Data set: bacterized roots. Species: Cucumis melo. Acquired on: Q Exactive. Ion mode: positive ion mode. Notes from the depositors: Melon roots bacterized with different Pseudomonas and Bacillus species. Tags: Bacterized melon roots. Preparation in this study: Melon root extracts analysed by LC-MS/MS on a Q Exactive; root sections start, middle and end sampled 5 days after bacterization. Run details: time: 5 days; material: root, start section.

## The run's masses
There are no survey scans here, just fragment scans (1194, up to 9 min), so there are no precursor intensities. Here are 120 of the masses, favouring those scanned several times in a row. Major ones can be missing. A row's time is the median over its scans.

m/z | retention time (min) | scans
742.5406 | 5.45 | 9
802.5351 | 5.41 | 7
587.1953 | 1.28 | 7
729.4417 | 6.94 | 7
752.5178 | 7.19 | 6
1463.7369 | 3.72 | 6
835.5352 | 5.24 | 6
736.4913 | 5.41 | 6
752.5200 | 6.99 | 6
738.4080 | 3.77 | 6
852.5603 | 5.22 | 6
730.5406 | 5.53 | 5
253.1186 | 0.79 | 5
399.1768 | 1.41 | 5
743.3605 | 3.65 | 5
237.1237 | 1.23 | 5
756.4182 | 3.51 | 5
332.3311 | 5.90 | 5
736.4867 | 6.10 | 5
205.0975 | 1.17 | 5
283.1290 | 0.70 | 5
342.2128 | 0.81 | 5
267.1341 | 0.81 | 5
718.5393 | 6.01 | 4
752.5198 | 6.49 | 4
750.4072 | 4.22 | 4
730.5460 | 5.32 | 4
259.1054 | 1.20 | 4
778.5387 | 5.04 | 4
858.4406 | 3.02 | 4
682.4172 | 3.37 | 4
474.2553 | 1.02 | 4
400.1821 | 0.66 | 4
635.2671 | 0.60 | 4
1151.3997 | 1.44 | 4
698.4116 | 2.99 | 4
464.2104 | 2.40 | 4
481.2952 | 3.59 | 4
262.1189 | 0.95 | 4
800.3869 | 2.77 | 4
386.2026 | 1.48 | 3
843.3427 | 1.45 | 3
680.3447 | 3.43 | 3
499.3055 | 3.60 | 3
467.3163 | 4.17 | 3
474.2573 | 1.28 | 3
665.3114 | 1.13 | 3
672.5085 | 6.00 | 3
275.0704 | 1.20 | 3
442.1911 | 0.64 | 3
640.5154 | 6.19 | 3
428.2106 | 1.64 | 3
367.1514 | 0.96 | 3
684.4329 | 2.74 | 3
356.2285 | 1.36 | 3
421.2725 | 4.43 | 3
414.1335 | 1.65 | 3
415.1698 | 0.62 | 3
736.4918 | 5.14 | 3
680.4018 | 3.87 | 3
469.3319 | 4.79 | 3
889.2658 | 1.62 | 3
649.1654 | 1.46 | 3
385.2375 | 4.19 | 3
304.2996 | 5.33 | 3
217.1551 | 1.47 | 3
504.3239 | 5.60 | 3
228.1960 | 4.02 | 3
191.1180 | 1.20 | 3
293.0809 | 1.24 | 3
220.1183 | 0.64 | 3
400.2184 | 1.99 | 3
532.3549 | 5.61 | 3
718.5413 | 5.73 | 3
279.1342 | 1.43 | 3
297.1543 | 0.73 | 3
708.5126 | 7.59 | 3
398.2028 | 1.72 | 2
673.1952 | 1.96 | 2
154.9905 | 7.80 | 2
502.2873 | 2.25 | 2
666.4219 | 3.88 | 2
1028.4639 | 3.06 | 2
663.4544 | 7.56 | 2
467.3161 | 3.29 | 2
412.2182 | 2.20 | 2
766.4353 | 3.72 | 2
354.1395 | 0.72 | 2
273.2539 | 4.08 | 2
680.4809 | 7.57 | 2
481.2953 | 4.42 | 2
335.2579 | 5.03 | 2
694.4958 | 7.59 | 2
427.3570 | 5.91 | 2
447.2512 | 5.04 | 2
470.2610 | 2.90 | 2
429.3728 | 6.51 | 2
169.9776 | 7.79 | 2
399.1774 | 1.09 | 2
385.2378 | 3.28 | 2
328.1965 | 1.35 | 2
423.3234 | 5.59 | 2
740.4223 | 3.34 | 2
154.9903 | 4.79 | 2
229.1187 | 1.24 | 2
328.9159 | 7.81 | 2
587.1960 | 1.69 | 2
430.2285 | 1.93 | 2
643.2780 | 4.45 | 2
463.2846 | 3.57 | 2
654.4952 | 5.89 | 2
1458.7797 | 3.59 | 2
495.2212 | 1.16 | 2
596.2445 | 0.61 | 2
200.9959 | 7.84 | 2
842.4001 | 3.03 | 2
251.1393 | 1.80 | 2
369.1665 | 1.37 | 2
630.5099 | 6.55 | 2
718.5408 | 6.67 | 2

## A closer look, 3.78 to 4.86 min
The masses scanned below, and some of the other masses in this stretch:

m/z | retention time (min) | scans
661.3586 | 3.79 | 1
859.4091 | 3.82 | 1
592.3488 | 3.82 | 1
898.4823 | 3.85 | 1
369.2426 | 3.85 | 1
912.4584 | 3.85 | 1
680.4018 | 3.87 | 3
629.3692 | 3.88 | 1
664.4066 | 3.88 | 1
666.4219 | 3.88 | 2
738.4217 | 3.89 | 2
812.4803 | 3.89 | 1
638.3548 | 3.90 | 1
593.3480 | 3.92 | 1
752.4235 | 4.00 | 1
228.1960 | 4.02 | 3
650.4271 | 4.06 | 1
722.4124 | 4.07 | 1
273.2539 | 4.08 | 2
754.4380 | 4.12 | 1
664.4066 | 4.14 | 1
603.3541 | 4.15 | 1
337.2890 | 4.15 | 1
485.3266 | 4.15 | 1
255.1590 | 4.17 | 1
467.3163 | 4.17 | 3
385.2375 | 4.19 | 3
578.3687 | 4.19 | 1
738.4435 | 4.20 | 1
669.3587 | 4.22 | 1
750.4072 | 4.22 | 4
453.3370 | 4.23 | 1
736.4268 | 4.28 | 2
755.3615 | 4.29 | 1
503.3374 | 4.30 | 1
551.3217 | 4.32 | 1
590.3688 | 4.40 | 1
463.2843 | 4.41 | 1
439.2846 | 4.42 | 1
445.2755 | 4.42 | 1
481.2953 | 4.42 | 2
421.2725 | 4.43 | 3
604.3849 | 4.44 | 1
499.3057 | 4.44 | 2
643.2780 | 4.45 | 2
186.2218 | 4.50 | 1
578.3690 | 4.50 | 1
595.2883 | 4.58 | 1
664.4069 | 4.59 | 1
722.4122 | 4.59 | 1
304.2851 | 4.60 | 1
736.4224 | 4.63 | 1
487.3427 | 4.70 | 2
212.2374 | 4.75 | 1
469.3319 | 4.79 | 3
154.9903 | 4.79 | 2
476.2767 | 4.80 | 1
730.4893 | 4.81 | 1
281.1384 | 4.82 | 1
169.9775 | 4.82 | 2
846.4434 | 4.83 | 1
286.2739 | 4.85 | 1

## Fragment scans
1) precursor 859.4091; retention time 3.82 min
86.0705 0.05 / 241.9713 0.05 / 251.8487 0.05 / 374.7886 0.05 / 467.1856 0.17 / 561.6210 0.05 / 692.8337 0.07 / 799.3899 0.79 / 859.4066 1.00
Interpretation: Ion formula probably C43H64NaO16+.
Annotated peaks: 859.4066 = C43H64NaO16+ (precursor); 467.1856 = C30H27O5+

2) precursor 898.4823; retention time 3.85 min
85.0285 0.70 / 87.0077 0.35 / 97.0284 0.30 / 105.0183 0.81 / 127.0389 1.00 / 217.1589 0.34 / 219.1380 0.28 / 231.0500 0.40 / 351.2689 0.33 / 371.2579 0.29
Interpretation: Ion C45H72NO17+, likely [M+NH4]+ of C45H68O17; structure open.
Annotated peaks: 371.2579 = C24H35O3+; 351.2689 = C25H35O+; 231.0500 = C9H11O7+; 219.1380 = C14H19O2+; 217.1589 = C15H21O+; 127.0389 = C6H7O3+; 105.0183 = C3H5O4+; 97.0284 = C5H5O2+; 87.0077 = C3H3O3+; 85.0285 = C4H5O2+

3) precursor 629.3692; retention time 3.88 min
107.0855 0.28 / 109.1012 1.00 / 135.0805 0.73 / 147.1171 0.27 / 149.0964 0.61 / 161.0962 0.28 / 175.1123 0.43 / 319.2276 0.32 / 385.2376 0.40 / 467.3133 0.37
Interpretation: Ion formula probably C36H53O9+.
Annotated peaks: 385.2376 = C24H33O4+; 319.2276 = C20H31O3+; 175.1123 = C12H15O+; 161.0962 = C11H13O+; 149.0964 = C10H13O+; 147.1171 = C11H15+; 135.0805 = C9H11O+; 109.1012 = C8H13+; 107.0855 = C8H11+

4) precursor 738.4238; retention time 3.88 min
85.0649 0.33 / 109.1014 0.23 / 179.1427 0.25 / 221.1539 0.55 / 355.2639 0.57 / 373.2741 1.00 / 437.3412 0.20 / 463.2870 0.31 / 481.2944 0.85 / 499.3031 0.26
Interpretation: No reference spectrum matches. No formula scored well. Small ions: 109.1014 C8H13+, 85.0649 C5H9O+.

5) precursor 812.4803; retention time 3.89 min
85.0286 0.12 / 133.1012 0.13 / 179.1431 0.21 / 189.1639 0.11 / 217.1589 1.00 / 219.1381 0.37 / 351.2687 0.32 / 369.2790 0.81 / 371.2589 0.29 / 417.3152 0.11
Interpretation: Ion C42H70NO14+, likely [M+NH4]+ of C42H66O14; structure open.
Annotated peaks: 417.3152 = C30H41O+; 371.2589 = C24H35O3+; 369.2790 = C25H37O2+; 351.2687 = C25H35O+; 219.1381 = C14H19O2+; 217.1589 = C15H21O+; 189.1639 = C14H21+; 179.1431 = C12H19O+; 133.1012 = C10H13+; 85.0286 = C4H5O2+

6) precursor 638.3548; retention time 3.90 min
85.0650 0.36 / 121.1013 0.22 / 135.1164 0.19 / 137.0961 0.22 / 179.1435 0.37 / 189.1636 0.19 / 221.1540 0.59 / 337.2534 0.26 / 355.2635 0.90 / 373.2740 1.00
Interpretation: Ion formula probably C33H52NO11+.
Annotated peaks: 373.2740 = C24H37O3+; 355.2635 = C24H35O2+; 337.2534 = C24H33O+; 221.1540 = C14H21O2+; 189.1636 = C14H21+; 179.1435 = C12H19O+; 137.0961 = C9H13O+; 135.1164 = C10H15+; 121.1013 = C9H13+; 85.0650 = C5H9O+

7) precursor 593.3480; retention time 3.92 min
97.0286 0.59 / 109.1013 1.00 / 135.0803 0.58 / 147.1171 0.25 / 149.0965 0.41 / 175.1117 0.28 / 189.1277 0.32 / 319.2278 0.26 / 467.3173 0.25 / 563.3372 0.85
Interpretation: Ion formula probably C36H49O7+. Another ion of the same compound would help confirm this.
Annotated peaks: 563.3372 = C35H47O6+ (CH2O lost); 467.3173 = C30H43O4+ (C6H6O3 lost); 319.2278 = C20H31O3+; 189.1277 = C13H17O+; 175.1117 = C12H15O+; 149.0965 = C10H13O+; 147.1171 = C11H15+; 135.0803 = C9H11O+; 109.1013 = C8H13+; 97.0286 = C5H5O2+

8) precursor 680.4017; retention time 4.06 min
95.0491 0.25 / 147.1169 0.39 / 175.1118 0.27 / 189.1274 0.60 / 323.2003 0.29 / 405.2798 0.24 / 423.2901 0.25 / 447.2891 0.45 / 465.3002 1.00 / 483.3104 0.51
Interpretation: Ion C36H58NO11+, likely [M+NH4]+ of C36H54O11; structure open.
Annotated peaks: 483.3104 = C30H43O5+ (C6H15NO6 lost); 423.2901 = C28H39O3+; 323.2003 = C22H27O2+; 189.1274 = C13H17O+; 175.1118 = C12H15O+; 147.1169 = C11H15+; 95.0491 = C6H7O+

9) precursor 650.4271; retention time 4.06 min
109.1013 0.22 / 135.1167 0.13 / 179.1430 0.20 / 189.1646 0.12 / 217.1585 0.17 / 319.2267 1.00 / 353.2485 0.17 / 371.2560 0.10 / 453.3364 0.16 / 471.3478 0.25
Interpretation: Ion C36H60NO9+, likely [M+NH4]+ of C36H56O9; structure open.
Structure candidates for C36H56O9 [M+NH4]+, most likely first: CC(C)=CC1CC(C)(O)C2C(CC3(C)C4CC=C5C(CCC(OC6OC(CO)C(O)C(O)C6O)C5(C)C)C4(C)C(=O)CC23C)O1 (in silico), p=0.14; something else, p=0.86
Annotated peaks: 471.3478 = C30H47O4+ (C6H13NO5 lost); 453.3364 = C30H45O3+ (C6H15NO6 lost); 353.2485 = C24H33O2+; 319.2267 = C20H31O3+; 217.1585 = C15H21O+; 189.1646 = C14H21+; 179.1430 = C12H19O+; 135.1167 = C10H15+; 109.1013 = C8H13+

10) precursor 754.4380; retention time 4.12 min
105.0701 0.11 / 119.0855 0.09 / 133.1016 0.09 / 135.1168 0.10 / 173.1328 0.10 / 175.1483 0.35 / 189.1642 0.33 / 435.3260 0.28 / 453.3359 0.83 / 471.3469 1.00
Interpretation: Ion formula probably C39H64NO13+.
Annotated peaks: 471.3469 = C30H47O4+; 453.3359 = C30H45O3+; 435.3260 = C30H43O2+; 189.1642 = C14H21+; 175.1483 = C13H19+; 173.1328 = C13H17+; 135.1168 = C10H15+; 133.1016 = C10H13+; 119.0855 = C9H11+; 105.0701 = C8H9+

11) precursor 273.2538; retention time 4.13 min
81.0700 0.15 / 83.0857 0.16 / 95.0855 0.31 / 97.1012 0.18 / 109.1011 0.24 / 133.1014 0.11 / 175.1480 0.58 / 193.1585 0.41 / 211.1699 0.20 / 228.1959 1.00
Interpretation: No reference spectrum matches. Candidate ion formulas, none certain: C15H33N2O2+, score 0.09. Mass differences fit C2H7N to 228.1959. Small ions: 109.1011 C8H13+, 97.1012 C7H13+, 95.0855 C7H11+, 83.0857 C6H11+, 81.0700 C6H9+.

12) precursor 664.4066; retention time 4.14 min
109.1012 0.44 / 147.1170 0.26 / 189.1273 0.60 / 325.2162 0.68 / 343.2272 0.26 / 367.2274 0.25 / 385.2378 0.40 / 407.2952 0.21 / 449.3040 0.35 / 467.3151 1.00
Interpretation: Ion C36H58NO10+, likely [M+NH4]+ of C36H54O10; structure open. Class: Steroids and steroid derivatives.
Structure candidates for C36H54O10 [M+NH4]+, most likely first: CC(C)=CC1CC(C)(O)C2C(CC3(C)C4CC=C5C(CC(OC6OC(CO)C(O)C(O)C6O)C(=O)C5(C)C)C4(C)C(=O)CC23C)O1 (in silico), p=0.12; something else, p=0.88
Annotated peaks: 467.3151 = C30H43O4+ (C6H15NO6 lost); 407.2952 = C28H39O2+; 385.2378 = C24H33O4+; 367.2274 = C24H31O3+; 343.2272 = C22H31O3+; 325.2162 = C22H29O2+; 189.1273 = C13H17O+; 147.1170 = C11H15+; 109.1012 = C8H13+

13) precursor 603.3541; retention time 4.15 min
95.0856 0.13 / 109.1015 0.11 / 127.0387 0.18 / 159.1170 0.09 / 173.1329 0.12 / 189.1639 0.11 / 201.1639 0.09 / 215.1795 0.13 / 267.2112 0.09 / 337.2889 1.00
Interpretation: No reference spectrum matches. Candidate ion formulas, none certain: C34H51O9+, score 0.76. The first would be C34H50O9 as [M+H]+. Assuming C34H51O9+: fragments: 337.2889 C25H37+, 267.2112 C20H27+, 215.1795 C16H23+, 201.1639 C15H21+, 189.1639 C14H21+, 173.1329 C13H17+, 159.1170 C12H15+, 127.0387 C6H7O3+, 109.1015 C8H13+, 95.0856 C7H11+.

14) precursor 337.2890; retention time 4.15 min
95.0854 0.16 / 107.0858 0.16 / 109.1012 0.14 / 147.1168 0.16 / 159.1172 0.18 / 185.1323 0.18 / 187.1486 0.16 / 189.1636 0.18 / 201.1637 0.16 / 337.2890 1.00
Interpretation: Ion formula probably C25H37+.
Annotated peaks: 337.2890 = C25H37+ (precursor); 201.1637 = C15H21+ (C10H16 lost); 189.1636 = C14H21+ (C11H16 lost); 187.1486 = C14H19+ (C11H18 lost); 185.1323 = C14H17+ (C11H20 lost); 159.1172 = C12H15+ (C13H22 lost); 147.1168 = C11H15+ (C14H22 lost); 109.1012 = C8H13+; 107.0858 = C8H11+; 95.0854 = C7H11+

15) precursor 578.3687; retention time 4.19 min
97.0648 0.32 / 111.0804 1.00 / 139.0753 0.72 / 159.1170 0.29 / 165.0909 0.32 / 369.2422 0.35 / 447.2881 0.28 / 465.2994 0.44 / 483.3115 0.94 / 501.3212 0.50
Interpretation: Ion C32H52NO8+, likely [M+NH4]+ of C32H48O8; structure open. Class: Steroids and steroid derivatives.
Structure candidates for C32H48O8 [M+NH4]+, most likely first: Cucurbitacin c, CC(=O)OC(C)(C)C=CC(=O)C(C)(O)C1C(O)CC2(C)C3CC=C4C(CCC(O)C4(C)C)C3(CO)C(=O)CC12C, p=0.27; Cucurbitacin q1, CC(=O)OC(C)(C)C=CC(=O)C(C)(O)C1C(O)CC2(C)C3CC=C4C(CC(O)C(O)C4(C)C)C3(C)C(=O)CC12C, p=0.25; CC(=O)OC(C)(C)C=CC(=O)C(C)(O)C1C(O)CC2(C)C3CC=C(C(C)C)C(CC(=O)CO)C3(C)C(=O)CC12C, p=0.03; something else, p=0.45
Annotated peaks: 501.3212 = C30H45O6+ (C2H7NO2 lost); 483.3115 = C30H43O5+; 465.2994 = C30H41O4+; 447.2881 = C30H39O3+; 369.2422 = C24H33O3+; 165.0909 = C10H13O2+; 159.1170 = C12H15+; 139.0753 = C8H11O2+; 111.0804 = C7H11O+; 97.0648 = C6H9O+

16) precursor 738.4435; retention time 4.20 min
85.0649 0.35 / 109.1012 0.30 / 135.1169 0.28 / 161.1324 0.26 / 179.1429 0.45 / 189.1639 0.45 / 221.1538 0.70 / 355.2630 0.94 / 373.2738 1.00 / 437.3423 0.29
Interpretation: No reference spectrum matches. Candidate ion formulas, none certain: C39H64NO12+, score 0.61. Assuming C39H64NO12+: assigned product ions: 437.3423 C30H45O2+, 373.2738 C24H37O3+, 355.2630 C24H35O2+, 221.1538 C14H21O2+, 189.1639 C14H21+, 179.1429 C12H19O+, 161.1324 C12H17+, 135.1169 C10H15+, 109.1012 C8H13+, 85.0649 C5H9O+.

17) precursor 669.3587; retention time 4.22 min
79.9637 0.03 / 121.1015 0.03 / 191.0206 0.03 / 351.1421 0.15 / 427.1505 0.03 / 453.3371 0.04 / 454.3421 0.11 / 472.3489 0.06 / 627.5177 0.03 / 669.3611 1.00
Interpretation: Ion formula probably C36H54NaO10+. Another ion of the same compound would help confirm this.
Annotated peaks: 669.3611 = C36H54NaO10+ (precursor); 454.3421 = C28H47NaO3+•; 453.3371 = C30H45O3+; 351.1421 = C16H24NaO7+; 121.1015 = C9H13+

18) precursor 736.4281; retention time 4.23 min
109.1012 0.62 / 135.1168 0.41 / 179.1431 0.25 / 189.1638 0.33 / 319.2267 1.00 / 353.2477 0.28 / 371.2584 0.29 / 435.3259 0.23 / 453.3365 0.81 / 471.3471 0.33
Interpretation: Ion C39H62NO12+, likely [M+NH4]+ of C39H58O12; structure open.
Annotated peaks: 471.3471 = C30H47O4+; 453.3365 = C30H45O3+; 435.3259 = C30H43O2+; 371.2584 = C24H35O3+; 353.2477 = C24H33O2+; 319.2267 = C20H31O3+; 189.1638 = C14H21+; 179.1431 = C12H19O+; 135.1168 = C10H15+; 109.1012 = C8H13+

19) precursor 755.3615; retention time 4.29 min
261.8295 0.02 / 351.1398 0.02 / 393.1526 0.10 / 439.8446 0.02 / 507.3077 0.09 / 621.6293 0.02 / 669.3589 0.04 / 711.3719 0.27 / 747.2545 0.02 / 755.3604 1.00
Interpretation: Ion C39H56NaO13+, likely [M+Na]+ of C39H56O13; structure open.
Structure candidates for C39H56O13 [M+Na]+, most likely first: CC(C)=CC1CC(C)(O)C2C(CC3(C)C4CC=C5C(CC(OC6OC(COC(=O)CC(=O)O)C(O)C(O)C6O)C(=O)C5(C)C)C4(C)C(=O)CC23C)O1 (in silico), p=0.12; something else, p=0.88
Annotated peaks: 755.3604 = C39H56NaO13+ (precursor); 711.3719 = C38H56NaO11+ (CO2 lost); 669.3589 = C36H54NaO10+ (C3H2O3 lost); 507.3077 = C30H44NaO5+; 393.1526 = C18H26NaO8+

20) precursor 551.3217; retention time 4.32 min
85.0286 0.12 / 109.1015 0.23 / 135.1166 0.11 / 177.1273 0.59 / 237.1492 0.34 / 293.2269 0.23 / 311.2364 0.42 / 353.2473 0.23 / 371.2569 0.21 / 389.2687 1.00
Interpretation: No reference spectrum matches. No formula scored well. Mass differences fit C6H10O5 to 389.2687, C6H12O6 to 371.2569. Small ions: 135.1166 C10H15+, 109.1015 C8H13+, 85.0286 C4H5O2+.

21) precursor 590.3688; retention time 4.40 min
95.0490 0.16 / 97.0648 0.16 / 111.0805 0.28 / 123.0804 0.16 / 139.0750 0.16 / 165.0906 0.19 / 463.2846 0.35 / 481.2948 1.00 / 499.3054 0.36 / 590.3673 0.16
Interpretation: [M+NH4]+ of C33H48O8; best candidate, uncertain: CCC(=O)OC(C)(C)C=CC(=O)C(C)(O)C1C(O)CC2(C)C3CC=C4C(CC(O)C(=O)C4(C)C)C3(C)C(=O)CC12C. Class: Steroids and steroid derivatives.
Structure candidates for C33H48O8 [M+NH4]+, most likely first: CCC(=O)OC(C)(C)C=CC(=O)C(C)(O)C1C(O)CC2(C)C3CC=C4C(CC(O)C(=O)C4(C)C)C3(C)C(=O)CC12C, p=0.62; something else, p=0.38
Annotated peaks: 590.3673 = C33H52NO8+ (precursor); 499.3054 = C30H43O6+ (C3H9NO2 lost); 481.2948 = C30H41O5+; 463.2846 = C30H39O4+; 165.0906 = C10H13O2+; 139.0750 = C8H11O2+; 123.0804 = C8H11O+; 111.0805 = C7H11O+; 97.0648 = C6H9O+; 95.0490 = C6H7O+

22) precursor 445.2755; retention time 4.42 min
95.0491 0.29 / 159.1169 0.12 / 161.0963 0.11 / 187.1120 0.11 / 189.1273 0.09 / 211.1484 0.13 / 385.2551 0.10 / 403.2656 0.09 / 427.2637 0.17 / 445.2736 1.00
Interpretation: Ion formula probably C30H37O3+. A better scan would help confirm this.
Annotated peaks: 445.2736 = C30H37O3+ (precursor); 427.2637 = C30H35O2+ (H2O lost); 211.1484 = C16H19+; 189.1273 = C13H17O+; 187.1120 = C13H15O+; 161.0963 = C11H13O+; 159.1169 = C12H15+; 95.0491 = C6H7O+

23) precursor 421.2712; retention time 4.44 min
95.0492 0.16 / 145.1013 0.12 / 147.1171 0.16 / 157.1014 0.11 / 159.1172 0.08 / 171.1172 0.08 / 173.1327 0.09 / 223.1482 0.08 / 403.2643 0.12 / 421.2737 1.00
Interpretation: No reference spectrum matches. No formula scored well. Small ions: 173.1327 C13H17+, 171.1172 C13H15+, 159.1172 C12H15+, 157.1014 C12H13+, 147.1171 C11H15+, 145.1013 C11H13+, 95.0492 C6H7O+.

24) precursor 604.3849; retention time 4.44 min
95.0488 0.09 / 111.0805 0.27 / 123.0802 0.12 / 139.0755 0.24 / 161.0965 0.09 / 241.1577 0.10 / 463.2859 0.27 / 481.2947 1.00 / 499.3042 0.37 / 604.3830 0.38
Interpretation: Composition C34H54NO8+; not identified further.

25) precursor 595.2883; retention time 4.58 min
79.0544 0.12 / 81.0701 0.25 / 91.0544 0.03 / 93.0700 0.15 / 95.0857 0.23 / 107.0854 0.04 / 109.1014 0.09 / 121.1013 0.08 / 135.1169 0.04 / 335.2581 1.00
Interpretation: Probably LPI 18:3, C27H47O12P, as [M+H]+.
Annotated peaks: 335.2581 = C21H35O3+; 121.1013 = C9H13+; 109.1014 = C8H13+; 107.0854 = C8H11+; 95.0857 = C7H11+; 93.0700 = C7H9+; 81.0701 = C6H9+; 79.0544 = C6H7+

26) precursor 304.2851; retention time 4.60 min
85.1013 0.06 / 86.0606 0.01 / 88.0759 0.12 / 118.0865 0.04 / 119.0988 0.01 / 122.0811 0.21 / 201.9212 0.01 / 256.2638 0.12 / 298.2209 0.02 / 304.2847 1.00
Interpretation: [M+H]+ of C17H37NO3; a weak lead is N,N-bis(2-hydroxyethyl)tridecan-1-amine oxide, CCCCCCCCCCCCC[N+]([O-])(CCO)CCO or something close to it. Class: Organonitrogen compounds.
Annotated peaks: 304.2847 = C17H38NO3+ (precursor); 256.2638 = C16H34NO+ (CH4O2 lost); 122.0811 = C4H12NO3+ (C13H26 lost); 118.0865 = C5H12NO2+ (C12H26O lost); 88.0759 = C4H10NO+; 86.0606 = C4H8NO+; 85.1013 = C6H13+

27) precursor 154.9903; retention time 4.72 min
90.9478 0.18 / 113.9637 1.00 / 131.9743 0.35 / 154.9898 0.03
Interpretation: Reads as inorganic or metal-containing ion.

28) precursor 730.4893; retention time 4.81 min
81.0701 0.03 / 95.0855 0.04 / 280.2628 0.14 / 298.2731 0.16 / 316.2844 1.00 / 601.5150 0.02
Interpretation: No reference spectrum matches. Candidate ion formulas, none certain: C42H68NO9+, score 0.77. The first would be C42H67NO9 as [M+H]+. Assuming C42H68NO9+: fragment formulas: 316.2844 C18H38NO3+, 298.2731 C18H36NO2+, 280.2628 C18H34NO+, 95.0855 C7H11+.

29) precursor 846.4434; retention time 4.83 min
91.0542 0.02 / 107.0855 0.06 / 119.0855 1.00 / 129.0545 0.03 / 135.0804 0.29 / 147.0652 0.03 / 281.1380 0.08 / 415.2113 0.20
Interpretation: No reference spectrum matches. No formula scored well. Small ions: 135.0804 C9H11O+, 119.0855 C9H11+, 107.0855 C8H11+.

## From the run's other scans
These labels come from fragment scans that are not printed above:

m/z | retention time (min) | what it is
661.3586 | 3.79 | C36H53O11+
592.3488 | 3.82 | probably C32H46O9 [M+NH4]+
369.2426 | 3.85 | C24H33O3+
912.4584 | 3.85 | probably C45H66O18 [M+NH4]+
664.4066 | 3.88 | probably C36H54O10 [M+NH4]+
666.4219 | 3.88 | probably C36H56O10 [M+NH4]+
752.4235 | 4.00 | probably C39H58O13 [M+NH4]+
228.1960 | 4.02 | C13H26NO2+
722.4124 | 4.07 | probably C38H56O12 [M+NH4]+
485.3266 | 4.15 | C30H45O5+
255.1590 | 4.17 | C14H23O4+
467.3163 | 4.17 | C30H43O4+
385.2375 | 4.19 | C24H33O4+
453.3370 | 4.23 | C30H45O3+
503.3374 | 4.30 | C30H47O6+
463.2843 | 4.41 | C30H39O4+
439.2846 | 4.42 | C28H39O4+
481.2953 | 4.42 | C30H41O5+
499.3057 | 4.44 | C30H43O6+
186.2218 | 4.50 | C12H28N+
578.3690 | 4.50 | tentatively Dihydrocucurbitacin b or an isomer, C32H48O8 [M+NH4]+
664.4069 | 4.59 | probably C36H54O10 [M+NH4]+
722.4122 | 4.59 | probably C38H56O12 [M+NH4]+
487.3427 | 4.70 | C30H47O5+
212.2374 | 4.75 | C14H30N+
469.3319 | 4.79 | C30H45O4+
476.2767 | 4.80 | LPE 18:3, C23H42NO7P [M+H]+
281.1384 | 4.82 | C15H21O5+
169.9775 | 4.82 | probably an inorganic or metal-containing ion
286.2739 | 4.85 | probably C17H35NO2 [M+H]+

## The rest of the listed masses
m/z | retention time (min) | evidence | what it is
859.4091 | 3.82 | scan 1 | tentatively C43H64NaO16+
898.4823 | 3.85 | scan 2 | probably C45H68O17 [M+NH4]+
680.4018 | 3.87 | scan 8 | probably C36H54O11 [M+NH4]+
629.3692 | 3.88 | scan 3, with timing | probably [M+H-H2O]+ of the molecule that gives 664.4066 (C36H54O10)
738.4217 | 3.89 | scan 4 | unknown
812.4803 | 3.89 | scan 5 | probably C42H66O14 [M+NH4]+
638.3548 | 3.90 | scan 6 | tentatively C33H52NO11+
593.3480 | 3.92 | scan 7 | tentatively C36H49O7+
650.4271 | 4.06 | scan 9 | probably C36H56O9 [M+NH4]+
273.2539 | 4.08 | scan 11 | unknown
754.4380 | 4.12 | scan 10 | tentatively C39H64NO13+
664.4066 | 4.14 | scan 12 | probably C36H54O10 [M+NH4]+
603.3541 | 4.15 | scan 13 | unknown
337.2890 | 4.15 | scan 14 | tentatively C25H37+
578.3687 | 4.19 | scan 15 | probably C32H48O8 [M+NH4]+
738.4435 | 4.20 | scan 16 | unknown
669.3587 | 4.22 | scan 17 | tentatively C36H54NaO10+
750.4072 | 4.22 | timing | probably [M+NH4]+ of the molecule that gives 755.3615 (C39H56O13)
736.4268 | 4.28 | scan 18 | probably C39H58O12 [M+NH4]+
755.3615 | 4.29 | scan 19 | probably C39H56O13 [M+Na]+
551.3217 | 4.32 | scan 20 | unknown
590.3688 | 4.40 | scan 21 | tentatively CCC(=O)OC(C)(C)C=CC(=O)C(C)(O)C1C(O)CC2(C)C3CC=C4C(CC(O)C(=O)C4(C)C)C3(C)C(=O)CC12C, C33H48O8 [M+NH4]+
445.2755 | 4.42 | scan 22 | tentatively C30H37O3+
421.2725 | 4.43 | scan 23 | unknown
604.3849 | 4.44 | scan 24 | probably C34H54NO8+
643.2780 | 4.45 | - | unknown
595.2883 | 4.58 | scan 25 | likely LPI 18:3, C27H47O12P [M+H]+
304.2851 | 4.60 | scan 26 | tentatively N,N-bis(2-hydroxyethyl)tridecan-1-amine oxide or an isomer, C17H37NO3 [M+H]+, usually a lab contaminant
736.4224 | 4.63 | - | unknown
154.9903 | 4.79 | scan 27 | probably an inorganic or metal-containing ion
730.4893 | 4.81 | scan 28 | unknown
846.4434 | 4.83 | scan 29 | unknown

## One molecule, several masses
- At 3.88 min, 2 masses probably come from one molecule, C36H54O10: 664.4066 [M+NH4]+ and 629.3692 [M+H-H2O]+.
- At 4.29 min, 2 masses probably come from one molecule, C39H56O13: 755.3615 [M+Na]+ and 750.4072 [M+NH4]+.